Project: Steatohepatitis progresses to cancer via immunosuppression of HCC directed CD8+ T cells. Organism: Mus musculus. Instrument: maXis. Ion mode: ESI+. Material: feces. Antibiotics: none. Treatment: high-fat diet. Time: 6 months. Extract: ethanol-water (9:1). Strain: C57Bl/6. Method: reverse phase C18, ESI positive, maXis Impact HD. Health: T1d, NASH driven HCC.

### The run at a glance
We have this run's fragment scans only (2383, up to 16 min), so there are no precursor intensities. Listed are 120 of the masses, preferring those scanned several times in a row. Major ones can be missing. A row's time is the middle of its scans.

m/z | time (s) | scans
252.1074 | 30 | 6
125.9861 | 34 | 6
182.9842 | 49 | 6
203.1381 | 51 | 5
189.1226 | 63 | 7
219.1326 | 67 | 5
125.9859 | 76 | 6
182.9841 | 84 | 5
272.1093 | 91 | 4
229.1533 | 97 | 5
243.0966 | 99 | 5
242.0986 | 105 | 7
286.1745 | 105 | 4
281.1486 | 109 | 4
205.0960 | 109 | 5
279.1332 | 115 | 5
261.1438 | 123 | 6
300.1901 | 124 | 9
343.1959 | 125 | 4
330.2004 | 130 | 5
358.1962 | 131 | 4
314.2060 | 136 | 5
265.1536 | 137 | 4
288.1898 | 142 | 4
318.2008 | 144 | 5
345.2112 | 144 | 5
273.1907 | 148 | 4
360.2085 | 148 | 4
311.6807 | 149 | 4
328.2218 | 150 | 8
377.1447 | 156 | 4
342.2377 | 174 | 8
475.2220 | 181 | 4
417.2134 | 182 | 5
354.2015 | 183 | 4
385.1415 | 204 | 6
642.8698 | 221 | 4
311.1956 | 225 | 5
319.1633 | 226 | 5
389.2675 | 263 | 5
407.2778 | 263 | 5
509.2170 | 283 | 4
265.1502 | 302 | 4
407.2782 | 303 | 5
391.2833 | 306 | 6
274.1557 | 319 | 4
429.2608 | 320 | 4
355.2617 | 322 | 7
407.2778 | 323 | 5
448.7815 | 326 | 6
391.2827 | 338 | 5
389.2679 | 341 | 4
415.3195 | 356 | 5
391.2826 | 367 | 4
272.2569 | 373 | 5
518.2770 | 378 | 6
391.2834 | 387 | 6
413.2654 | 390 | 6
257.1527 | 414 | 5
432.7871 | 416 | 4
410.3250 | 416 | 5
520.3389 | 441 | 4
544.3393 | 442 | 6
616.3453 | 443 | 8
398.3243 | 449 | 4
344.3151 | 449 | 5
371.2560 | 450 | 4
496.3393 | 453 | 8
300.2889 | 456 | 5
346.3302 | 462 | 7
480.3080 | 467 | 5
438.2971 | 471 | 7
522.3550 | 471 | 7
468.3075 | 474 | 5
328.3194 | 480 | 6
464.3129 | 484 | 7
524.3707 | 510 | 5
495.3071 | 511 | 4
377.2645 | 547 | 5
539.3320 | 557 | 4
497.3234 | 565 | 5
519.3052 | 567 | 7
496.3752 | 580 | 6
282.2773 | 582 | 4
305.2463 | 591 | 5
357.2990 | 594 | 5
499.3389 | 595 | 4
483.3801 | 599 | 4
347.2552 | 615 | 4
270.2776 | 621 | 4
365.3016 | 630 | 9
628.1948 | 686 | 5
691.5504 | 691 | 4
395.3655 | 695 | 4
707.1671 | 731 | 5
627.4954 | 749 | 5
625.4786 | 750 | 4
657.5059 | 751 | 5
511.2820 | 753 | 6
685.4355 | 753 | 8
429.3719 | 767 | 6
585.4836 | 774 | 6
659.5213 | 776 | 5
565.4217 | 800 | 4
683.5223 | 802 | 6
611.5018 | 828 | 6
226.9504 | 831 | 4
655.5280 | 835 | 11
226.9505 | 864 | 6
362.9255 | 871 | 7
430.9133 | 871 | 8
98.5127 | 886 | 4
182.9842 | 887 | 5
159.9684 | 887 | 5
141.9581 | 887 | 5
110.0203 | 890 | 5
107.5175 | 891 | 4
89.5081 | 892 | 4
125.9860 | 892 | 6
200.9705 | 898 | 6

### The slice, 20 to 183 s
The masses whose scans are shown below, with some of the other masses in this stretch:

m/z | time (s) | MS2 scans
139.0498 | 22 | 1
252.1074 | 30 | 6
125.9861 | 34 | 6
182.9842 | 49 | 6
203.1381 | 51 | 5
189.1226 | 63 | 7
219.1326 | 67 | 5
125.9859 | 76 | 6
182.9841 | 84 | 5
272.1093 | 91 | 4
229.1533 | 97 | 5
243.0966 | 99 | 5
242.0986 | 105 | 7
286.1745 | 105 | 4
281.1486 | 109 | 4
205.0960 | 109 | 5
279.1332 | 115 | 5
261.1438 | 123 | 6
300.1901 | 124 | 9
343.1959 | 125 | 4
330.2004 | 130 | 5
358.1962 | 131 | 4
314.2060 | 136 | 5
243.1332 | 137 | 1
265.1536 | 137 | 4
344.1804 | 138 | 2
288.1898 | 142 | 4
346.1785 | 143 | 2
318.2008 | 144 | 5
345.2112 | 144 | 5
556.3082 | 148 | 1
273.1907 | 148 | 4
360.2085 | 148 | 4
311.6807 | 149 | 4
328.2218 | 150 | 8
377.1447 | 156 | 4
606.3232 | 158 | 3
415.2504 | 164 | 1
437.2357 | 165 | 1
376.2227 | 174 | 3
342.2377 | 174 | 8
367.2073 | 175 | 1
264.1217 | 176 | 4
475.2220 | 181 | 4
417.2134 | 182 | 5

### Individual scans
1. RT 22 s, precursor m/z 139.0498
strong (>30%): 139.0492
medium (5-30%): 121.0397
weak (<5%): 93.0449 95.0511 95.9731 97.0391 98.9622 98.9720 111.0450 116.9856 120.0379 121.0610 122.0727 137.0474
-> C6H7N2O2+; most likely C6H6N2O2 as [M+H]+. No structure assigned. Estimated probability 0.95.
Possible structures for C6H6N2O2 [M+H]+ (probability):
- Urocanic acid, O=C(O)C=Cc1cnc[nH]1 (0.34)
- none of these (0.66)
Peak assignments:
- 93.0449: C5H5N2+ (loss of CH2O2)
- 97.0391: C4H5N2O+ (loss of C2H2O)
- 121.0397: C6H5N2O+ (loss of H2O)
- 139.0492: C6H7N2O2+ precursor

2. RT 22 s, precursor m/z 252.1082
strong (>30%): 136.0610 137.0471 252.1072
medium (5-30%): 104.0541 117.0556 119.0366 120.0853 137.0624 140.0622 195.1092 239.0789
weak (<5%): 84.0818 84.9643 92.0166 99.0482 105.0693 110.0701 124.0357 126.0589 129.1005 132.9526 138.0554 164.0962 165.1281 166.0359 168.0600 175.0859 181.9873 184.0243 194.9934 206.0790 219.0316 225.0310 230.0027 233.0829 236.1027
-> C10H14N5O3+; most likely C10H13N5O3 as [M+H]+. No structure assigned. Estimated probability 0.90.
Possible structures for C10H13N5O3 [M+H]+ (probability):
- cordycepin, Nc1ncnc2c1ncn2C1OC(CO)CC1O (0.26)
- Deoxyadenosine, Nc1ncnc2c1ncn2C1CC(O)C(CO)O1 (0.08)
- 5'-deoxyadenosine, CC1OC(n2cnc3c(N)ncnc32)C(O)C1O (0.05)
- Oxetanocin A, Nc1ncnc2c1ncn2C1OC(CO)C1CO (0.05)
- none of these (0.56)
Peak assignments:
- 110.0701: C5H8N3+
- 136.0610: C5H6N5+
- 137.0471: C7H7NO2+•
- 166.0359: C5H4N5O2+ (loss of C5H10O)
- 252.1072: C10H14N5O3+ precursor

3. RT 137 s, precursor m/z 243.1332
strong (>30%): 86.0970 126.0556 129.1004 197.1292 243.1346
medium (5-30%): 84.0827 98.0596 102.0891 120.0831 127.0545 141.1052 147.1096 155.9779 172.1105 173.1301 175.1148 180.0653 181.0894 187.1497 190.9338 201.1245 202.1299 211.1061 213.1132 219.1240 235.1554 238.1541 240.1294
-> C11H19N2O4+; most likely C11H18N2O4 as [M+H]+. No structure assigned.

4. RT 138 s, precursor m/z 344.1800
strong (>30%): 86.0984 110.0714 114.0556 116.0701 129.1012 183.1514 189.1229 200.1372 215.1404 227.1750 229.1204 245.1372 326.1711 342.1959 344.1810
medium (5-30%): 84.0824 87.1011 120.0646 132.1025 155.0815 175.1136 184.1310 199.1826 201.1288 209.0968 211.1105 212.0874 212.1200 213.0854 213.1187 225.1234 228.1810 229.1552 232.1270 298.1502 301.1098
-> Ion formula probably C15H26N3O6+. A better scan would help confirm this. Estimated probability 0.72.
Peak assignments:
- 110.0714: C5H8N3+
- 114.0556: C5H8NO2+
- 116.0701: C5H10NO2+
- 120.0646: C4H10NO3+
- 129.1012: C6H13N2O+
- 132.1025: C6H14NO2+
- 155.0815: C7H11N2O2+
- 189.1229: C8H17N2O3+
- 211.1105: C13H13N3+•
- 212.0874: C5H14N3O6+
- 215.1404: C13H17N3+•
- 225.1234: C11H17N2O3+
- 227.1750: C12H23N2O2+
- 229.1204: C13H15N3O+•
- 229.1552: C11H21N2O3+
- 245.1372: C12H21O5+ (loss of C3H5N3O)
- 326.1711: C15H24N3O5+ (loss of H2O)
- 344.1810: C15H26N3O6+ precursor

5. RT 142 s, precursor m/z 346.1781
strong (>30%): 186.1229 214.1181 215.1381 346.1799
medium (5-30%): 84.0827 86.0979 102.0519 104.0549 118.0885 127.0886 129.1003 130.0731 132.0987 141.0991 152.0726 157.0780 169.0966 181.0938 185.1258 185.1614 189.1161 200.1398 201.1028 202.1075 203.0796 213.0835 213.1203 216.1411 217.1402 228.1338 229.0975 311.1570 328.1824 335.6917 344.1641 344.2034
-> Ion formula probably C15H28N3O4S+. Estimated probability 0.61.
Possible structures for C15H27N3O4S [M+H]+ (probability):
- Met-Pro-Val, CSCCC(N)C(=O)N1CCCC1C(=O)NC(C(=O)O)C(C)C (0.19)
- none of these (0.81)
Peak assignments:
- 169.0966: C8H13N2O2+
- 186.1229: C8H16N3O2+
- 200.1398: C9H18N3O2+
- 201.1028: C12H13N2O+
- 202.1075: C9H16NO4+
- 214.1181: C9H16N3O3+
- 215.1381: C10H19N2O3+
- 228.1338: C10H18N3O3+
- 346.1799: C15H28N3O4S+ precursor

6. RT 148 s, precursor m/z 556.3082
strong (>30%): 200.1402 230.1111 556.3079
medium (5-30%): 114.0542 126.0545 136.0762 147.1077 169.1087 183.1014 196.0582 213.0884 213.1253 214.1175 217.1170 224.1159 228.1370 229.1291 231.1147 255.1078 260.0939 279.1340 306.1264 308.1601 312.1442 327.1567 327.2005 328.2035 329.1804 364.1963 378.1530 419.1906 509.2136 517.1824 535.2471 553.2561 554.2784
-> By mass alone: 136.0762 C8H10NO+, 126.0545 C6H8NO2+, 114.0542 C5H8NO2+. No confident formula. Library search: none.

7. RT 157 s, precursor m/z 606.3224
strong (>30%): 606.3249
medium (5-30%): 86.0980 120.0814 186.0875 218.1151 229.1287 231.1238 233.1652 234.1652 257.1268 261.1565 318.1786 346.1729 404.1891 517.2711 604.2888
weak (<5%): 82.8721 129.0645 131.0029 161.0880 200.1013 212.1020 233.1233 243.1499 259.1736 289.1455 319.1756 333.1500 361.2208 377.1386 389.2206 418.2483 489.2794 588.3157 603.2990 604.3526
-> C28H44N7O8+; most likely C28H43N7O8 as [M+H]+. No structure assigned. Estimated probability 0.93. Likely class: Polypeptides.
Peak assignments:
- 120.0814: C8H10N+
- 186.0875: C7H12N3O3+
- 200.1013: C6H12N6O2+•
- 212.1020: C9H14N3O3+
- 218.1151: C9H12N7+
- 229.1287: C9H17N4O3+
- 231.1238: C12H15N4O+
- 233.1233: C8H17N4O4+
- 233.1652: C14H21N2O+
- 289.1455: C6H21N6O7+
- 333.1500: C11H21N6O6+
- 361.2208: C18H33O7+
- 389.2206: C25H29N2O2+
- 418.2483: C26H32N3O2+
- 489.2794: C24H37N6O5+
- 606.3249: C28H44N7O8+ precursor

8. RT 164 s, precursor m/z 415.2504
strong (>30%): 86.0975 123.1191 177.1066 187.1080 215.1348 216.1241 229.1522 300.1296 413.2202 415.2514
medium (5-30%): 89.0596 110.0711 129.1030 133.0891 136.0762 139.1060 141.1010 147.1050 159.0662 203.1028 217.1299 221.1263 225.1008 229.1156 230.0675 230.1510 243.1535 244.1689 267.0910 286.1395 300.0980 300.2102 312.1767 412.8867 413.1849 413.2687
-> By mass alone: 159.0662 C8H7N4+, 110.0711 C5H8N3+, 89.0596 C4H9O2+. Commonly read as 110.0711 (histidine immonium), 89.0596 (polyethylene glycol unit), though other structures fit. No confident formula. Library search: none.

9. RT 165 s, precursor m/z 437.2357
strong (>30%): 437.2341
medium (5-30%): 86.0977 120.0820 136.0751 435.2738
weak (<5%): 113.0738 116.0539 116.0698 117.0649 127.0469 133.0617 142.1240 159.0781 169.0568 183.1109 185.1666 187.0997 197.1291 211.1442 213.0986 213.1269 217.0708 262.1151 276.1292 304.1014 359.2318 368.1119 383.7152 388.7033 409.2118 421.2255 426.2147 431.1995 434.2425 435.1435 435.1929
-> By mass alone: 117.0649 C4H9N2O2+, 116.0698 C5H10NO2+. No confident formula. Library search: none.

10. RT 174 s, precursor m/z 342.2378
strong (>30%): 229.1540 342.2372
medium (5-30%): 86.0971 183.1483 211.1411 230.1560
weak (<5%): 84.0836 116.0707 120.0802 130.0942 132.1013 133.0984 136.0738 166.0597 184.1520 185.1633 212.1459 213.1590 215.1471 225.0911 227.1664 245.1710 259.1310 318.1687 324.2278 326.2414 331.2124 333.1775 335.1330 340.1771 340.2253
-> Likely diprotin A, CCC(C)C(N)C(=O)N1CCCC1C(=O)NC(C(=O)O)C(C)CC or a close isomer (C17H31N3O4, [M+H]+). A better scan would help confirm this. Estimated probability 0.87.
Possible structures for C17H31N3O4 [M+H]+ (probability):
- diprotin A, CCC(C)C(N)C(=O)N1CCCC1C(=O)NC(C(=O)O)C(C)CC (0.29)
- Leu-Pro-Ile, CCC(C)C(NC(=O)C1CCCN1C(=O)C(N)CC(C)C)C(=O)O (0.06)
- Ile-Pro-Leu, CCC(C)C(N)C(=O)N1CCCC1C(=O)NC(CC(C)C)C(=O)O (0.03)
- Leu-Pro-Leu, CC(C)CC(N)C(=O)N1CCCC1C(=O)NC(CC(C)C)C(=O)O (0.03)
- none of these (0.59)
Peak assignments:
- 86.0971: C5H12N+
- 183.1483: C10H19N2O+
- 213.1590: C11H21N2O2+
- 229.1540: C11H21N2O3+
- 342.2372: C17H32N3O4+ precursor

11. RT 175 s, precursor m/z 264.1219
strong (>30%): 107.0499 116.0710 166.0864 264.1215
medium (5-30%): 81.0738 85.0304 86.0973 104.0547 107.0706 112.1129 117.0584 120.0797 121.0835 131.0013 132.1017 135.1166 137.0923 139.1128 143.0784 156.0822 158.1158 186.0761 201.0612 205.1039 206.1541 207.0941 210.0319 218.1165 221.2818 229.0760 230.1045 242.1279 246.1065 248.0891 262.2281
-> C14H18NO4+; most likely C14H17NO4 as [M+H]+. No structure assigned. Estimated probability 0.82. Likely class: Carboxylic acids and derivatives.
Peak assignments:
- 107.0499: C7H7O+
- 107.0706: C4H11O3+
- 116.0710: C5H10NO2+
- 120.0797: C8H10N+
- 132.1017: C6H14NO2+
- 135.1166: C10H15+
- 166.0864: C9H12NO2+ (loss of C5H6O2)
- 186.0761: C8H12NO4+ (loss of C6H6)
- 218.1165: C13H16NO2+ (loss of CH2O2)
- 264.1215: C14H18NO4+ precursor

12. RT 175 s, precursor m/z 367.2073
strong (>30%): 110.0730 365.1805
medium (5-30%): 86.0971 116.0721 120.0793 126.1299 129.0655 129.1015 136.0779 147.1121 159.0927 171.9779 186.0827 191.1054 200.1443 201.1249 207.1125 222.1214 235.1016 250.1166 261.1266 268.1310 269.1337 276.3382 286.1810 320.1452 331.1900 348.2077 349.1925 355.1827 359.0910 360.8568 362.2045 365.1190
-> By mass alone: 147.1121 C6H15N2O2+, 129.0655 C5H9N2O2+. No confident formula. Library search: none.

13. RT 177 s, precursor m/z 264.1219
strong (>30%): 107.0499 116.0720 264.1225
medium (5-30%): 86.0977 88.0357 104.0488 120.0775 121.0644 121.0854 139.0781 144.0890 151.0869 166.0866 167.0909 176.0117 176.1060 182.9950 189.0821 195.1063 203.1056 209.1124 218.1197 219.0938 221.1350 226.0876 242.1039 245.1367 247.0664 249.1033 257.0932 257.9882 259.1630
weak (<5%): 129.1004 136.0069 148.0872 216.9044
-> C14H18NO4+; most likely C14H17NO4 as [M+H]+. No structure assigned.

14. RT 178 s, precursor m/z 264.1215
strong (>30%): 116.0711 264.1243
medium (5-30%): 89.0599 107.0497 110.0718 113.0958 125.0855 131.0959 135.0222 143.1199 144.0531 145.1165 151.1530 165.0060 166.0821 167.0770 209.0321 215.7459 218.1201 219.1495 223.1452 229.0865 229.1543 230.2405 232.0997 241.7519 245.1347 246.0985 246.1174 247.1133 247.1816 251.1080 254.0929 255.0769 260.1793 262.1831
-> By mass alone: 113.0958 C7H13O+, 89.0599 C4H9O2+. No confident formula. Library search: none.

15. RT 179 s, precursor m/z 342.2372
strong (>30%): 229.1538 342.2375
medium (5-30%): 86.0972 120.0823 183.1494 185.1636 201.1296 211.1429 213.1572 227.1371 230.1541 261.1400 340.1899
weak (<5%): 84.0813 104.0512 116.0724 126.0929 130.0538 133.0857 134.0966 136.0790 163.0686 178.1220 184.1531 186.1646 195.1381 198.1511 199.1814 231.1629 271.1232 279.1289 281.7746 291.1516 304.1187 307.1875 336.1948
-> Likely diprotin A, CCC(C)C(N)C(=O)N1CCCC1C(=O)NC(C(=O)O)C(C)CC or a close isomer (C17H31N3O4, [M+H]+). Estimated probability 0.87. Likely class: Carboxylic acids and derivatives. A better scan would help confirm this.
Possible structures for C17H31N3O4 [M+H]+ (probability):
- diprotin A, CCC(C)C(N)C(=O)N1CCCC1C(=O)NC(C(=O)O)C(C)CC (0.29)
- Leu-Pro-Ile, CCC(C)C(NC(=O)C1CCCN1C(=O)C(N)CC(C)C)C(=O)O (0.06)
- Ile-Pro-Leu, CCC(C)C(N)C(=O)N1CCCC1C(=O)NC(CC(C)C)C(=O)O (0.03)
- Leu-Pro-Leu, CC(C)CC(N)C(=O)N1CCCC1C(=O)NC(CC(C)C)C(=O)O (0.03)
- none of these (0.59)
Peak assignments:
- 84.0813: C5H10N+
- 86.0972: C5H12N+
- 134.0966: C9H12N+
- 183.1494: C10H19N2O+
- 185.1636: C10H21N2O+
- 211.1429: C11H19N2O2+
- 229.1538: C11H21N2O3+
- 230.1541: C15H20NO+
- 342.2375: C17H32N3O4+ precursor

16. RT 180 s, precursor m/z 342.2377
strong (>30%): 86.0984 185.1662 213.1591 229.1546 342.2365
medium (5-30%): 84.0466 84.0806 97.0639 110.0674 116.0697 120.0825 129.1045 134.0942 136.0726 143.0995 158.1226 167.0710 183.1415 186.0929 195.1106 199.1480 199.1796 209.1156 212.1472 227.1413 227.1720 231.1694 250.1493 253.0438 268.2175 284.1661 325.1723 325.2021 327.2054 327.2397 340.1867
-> C17H32N3O4+; most likely C17H31N3O4 as [M+H]+. No structure assigned. Estimated probability 0.82. Likely class: Carboxylic acids and derivatives.
Possible structures for C17H31N3O4 [M+H]+ (probability):
- Leu-Leu-Pro, CC(C)CC(N)C(=O)NC(CC(C)C)C(=O)N1CCCC1C(=O)O (0.14)
- Leu-Ile-Pro, CCC(C)C(NC(=O)C(N)CC(C)C)C(=O)N1CCCC1C(=O)O (0.09)
- Ile-Ile-Pro, CCC(C)C(N)C(=O)NC(C(=O)N1CCCC1C(=O)O)C(C)CC (0.09)
- Ile-Leu-Pro, CCC(C)C(N)C(=O)NC(CC(C)C)C(=O)N1CCCC1C(=O)O (0.07)
- diprotin A, CCC(C)C(N)C(=O)N1CCCC1C(=O)NC(C(=O)O)C(C)CC (0.05)
- none of these (0.56)
Peak assignments:
- 84.0806: C5H10N+
- 97.0639: C6H9O+
- 116.0697: C5H10NO2+
- 199.1480: C15H19+
- 199.1796: C11H23N2O+
- 209.1156: C10H15N3O2+•
- 213.1591: C11H21N2O2+
- 227.1413: C14H17N3+•
- 229.1546: C11H21N2O3+
- 231.1694: C11H23N2O3+
- 342.2365: C17H32N3O4+ precursor

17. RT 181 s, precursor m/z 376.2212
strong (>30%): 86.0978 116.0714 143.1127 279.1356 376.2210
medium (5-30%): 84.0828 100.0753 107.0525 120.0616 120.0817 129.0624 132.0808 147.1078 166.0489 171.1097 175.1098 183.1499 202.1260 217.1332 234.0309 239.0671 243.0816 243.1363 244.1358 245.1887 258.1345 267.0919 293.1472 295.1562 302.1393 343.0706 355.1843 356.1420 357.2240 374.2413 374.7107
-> Ion formula C20H30N3O4+; adduct and structure open. A better scan would help confirm this.

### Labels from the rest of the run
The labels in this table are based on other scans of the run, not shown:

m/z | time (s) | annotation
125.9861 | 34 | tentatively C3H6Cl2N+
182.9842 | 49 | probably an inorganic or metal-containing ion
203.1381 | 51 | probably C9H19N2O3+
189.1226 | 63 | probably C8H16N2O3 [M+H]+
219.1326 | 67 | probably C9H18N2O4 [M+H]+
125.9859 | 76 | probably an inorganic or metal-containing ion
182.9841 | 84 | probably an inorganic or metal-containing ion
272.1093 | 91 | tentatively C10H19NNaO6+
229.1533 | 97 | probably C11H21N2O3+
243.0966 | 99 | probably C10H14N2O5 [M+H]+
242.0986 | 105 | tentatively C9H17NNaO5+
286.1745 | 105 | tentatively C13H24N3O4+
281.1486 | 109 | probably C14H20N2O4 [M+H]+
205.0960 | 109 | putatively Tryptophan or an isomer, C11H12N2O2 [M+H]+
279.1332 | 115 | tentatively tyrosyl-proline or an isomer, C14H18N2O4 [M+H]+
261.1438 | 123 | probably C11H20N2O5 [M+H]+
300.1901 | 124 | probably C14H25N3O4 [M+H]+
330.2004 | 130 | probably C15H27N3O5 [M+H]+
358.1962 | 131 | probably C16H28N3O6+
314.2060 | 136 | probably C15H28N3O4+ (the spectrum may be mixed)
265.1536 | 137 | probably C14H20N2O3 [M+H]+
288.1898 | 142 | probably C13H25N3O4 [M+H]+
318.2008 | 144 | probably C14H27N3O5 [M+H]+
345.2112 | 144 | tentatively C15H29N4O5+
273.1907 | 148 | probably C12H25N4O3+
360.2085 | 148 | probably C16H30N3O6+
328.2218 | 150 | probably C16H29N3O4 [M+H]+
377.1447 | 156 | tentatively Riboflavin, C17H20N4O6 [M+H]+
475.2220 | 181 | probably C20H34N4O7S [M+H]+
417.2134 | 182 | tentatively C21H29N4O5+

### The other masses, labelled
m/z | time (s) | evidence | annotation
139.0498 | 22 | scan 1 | probably C6H6N2O2 [M+H]+
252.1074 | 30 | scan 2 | probably C10H13N5O3 [M+H]+
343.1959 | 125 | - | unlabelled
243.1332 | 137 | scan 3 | probably C11H18N2O4 [M+H]+
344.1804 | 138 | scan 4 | tentatively C15H26N3O6+
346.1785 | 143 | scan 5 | tentatively C15H28N3O4S+
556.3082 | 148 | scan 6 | unlabelled
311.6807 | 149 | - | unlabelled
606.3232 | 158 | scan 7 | probably C28H43N7O8 [M+H]+
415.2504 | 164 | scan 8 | unlabelled
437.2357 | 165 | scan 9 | unlabelled
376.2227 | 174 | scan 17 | probably C20H30N3O4+
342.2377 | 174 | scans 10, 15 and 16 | likely diprotin A or an isomer, C17H31N3O4 [M+H]+
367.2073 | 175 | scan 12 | unlabelled
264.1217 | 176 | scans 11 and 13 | probably C14H17NO4 [M+H]+